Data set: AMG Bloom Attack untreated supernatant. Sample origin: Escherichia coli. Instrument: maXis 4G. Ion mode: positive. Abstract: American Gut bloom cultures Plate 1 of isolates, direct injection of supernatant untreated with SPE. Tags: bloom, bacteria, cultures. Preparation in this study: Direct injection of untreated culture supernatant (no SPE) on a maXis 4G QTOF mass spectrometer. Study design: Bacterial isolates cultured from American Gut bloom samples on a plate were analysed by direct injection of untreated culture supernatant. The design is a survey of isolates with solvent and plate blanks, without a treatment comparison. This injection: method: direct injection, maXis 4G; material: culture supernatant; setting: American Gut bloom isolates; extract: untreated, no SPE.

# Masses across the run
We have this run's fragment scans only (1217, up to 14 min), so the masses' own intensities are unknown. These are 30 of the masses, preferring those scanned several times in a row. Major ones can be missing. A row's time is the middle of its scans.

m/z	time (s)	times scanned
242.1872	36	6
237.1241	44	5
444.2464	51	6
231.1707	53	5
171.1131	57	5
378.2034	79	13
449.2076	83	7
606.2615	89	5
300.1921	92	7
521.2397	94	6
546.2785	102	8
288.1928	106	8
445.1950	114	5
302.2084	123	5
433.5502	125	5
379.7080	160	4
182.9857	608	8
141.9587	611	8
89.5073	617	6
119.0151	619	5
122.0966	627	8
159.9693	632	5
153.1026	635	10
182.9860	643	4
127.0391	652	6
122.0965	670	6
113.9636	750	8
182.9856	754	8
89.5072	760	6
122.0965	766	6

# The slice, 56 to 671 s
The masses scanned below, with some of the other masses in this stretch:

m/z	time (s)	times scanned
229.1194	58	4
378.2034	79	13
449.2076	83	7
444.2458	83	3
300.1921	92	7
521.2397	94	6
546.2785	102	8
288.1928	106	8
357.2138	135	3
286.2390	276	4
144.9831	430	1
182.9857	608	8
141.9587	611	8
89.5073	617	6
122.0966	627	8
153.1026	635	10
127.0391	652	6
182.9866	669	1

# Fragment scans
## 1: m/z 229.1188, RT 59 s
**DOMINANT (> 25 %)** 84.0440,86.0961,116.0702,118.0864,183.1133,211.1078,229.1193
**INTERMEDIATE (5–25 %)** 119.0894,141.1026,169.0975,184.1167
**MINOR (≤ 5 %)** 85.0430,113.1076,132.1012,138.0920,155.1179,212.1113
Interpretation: C10H16N2O4, [M+H]+: Pyroglutamylvaline or an isomer (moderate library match). C1(=O)CCC(C(=O)NC(C(=O)O)C(C)C)N1.
Peak assignments: m/z 84.0440 C4H6NO+; m/z 86.0961 C5H12N+; m/z 116.0702 C5H10NO2+; m/z 118.0864 C5H12NO2+; m/z 138.0920 C8H12NO+; m/z 155.1179 C8H15N2O+; m/z 183.1133 C9H15N2O2+; m/z 211.1078 C10H15N2O3+; m/z 229.1193 C10H17N2O4+ precursor

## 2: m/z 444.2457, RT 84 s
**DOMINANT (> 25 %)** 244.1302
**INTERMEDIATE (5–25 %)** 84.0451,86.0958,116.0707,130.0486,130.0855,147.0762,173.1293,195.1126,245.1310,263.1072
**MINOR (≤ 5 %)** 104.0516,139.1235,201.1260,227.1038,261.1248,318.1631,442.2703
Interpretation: Ion C19H34N5O7+, likely [M+H]+ of C19H33N5O7; structure open. Estimated probability 0.94.
Candidates for C19H33N5O7 [M+H]+, with the chance of each: CCC(C)C(NC(=O)C(N)CO)C(=O)N1CCCC1C(=O)NC(CCC(N)=O)C(=O)O (in silico) (7%); CC(C)CC(NC(=O)C(N)CO)C(=O)N1CCCC1C(=O)NC(CCC(N)=O)C(=O)O (in silico) (6%); none of these (87%)
Peak assignments: m/z 84.0451 C4H6NO+; m/z 86.0958 C5H12N+; m/z 116.0707 C5H10NO2+; m/z 130.0855 C6H12NO2+; m/z 139.1235 C8H15N2+; m/z 147.0762 C5H11N2O3+; m/z 173.1293 C8H17N2O2+; m/z 195.1126 C10H15N2O2+; m/z 244.1302 C10H18N3O4+

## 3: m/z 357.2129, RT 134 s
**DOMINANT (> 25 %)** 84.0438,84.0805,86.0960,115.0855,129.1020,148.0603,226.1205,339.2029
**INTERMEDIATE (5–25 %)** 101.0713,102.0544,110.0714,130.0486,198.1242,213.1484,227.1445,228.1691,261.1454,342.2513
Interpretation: Ion C16H29N4O5+, likely [M+H]+ of C16H28N4O5; structure open. Estimated probability 0.86.
Peak assignments: m/z 84.0438 C4H6NO+; m/z 84.0805 C5H10N+; m/z 86.0960 C5H12N+; m/z 101.0713 C4H9N2O+; m/z 102.0544 C4H8NO2+; m/z 110.0714 C5H8N3+; m/z 129.1020 C6H13N2O+; m/z 148.0603 C5H10NO4+; m/z 198.1242 C9H16N3O2+; m/z 213.1484 C12H21O3+; m/z 261.1454 C11H21N2O5+; m/z 339.2029 C16H27N4O4+

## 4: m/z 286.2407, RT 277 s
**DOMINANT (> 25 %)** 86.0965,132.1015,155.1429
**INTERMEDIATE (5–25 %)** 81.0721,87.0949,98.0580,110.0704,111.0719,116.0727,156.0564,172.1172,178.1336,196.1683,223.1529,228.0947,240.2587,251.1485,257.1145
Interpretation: By mass alone: 86.0965 C5H12N+. Formula: undetermined. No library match.

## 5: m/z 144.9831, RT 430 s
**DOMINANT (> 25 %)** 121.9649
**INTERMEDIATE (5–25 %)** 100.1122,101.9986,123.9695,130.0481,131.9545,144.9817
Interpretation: Tentative composition C5H2N2NaS+. Much of the strong signal is not assigned to this ion.

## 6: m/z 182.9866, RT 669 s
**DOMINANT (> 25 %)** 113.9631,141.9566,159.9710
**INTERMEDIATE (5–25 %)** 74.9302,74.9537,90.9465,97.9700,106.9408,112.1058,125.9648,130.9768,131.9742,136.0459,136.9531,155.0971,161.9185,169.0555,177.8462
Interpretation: Likely inorganic or metal-containing ion. A better scan would help confirm this. Estimated probability 0.71.

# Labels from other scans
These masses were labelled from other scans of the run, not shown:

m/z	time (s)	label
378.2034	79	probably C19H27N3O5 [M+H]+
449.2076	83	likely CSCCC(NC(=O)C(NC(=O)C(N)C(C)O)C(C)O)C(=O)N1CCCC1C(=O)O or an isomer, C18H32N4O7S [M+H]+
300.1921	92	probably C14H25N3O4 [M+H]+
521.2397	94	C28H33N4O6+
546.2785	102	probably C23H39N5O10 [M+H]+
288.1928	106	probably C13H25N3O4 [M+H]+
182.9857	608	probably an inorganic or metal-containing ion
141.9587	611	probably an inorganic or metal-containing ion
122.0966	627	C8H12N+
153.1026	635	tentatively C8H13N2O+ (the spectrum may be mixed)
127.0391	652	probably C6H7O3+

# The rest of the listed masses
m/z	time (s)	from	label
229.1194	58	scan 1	tentatively Pyroglutamylvaline or an isomer, C10H16N2O4 [M+H]+
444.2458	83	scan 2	probably C19H33N5O7 [M+H]+
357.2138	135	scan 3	probably C16H28N4O5 [M+H]+
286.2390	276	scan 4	no label
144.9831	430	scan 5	tentatively C5H2N2NaS+ (the spectrum may be mixed)
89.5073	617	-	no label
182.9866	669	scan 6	probably an inorganic or metal-containing ion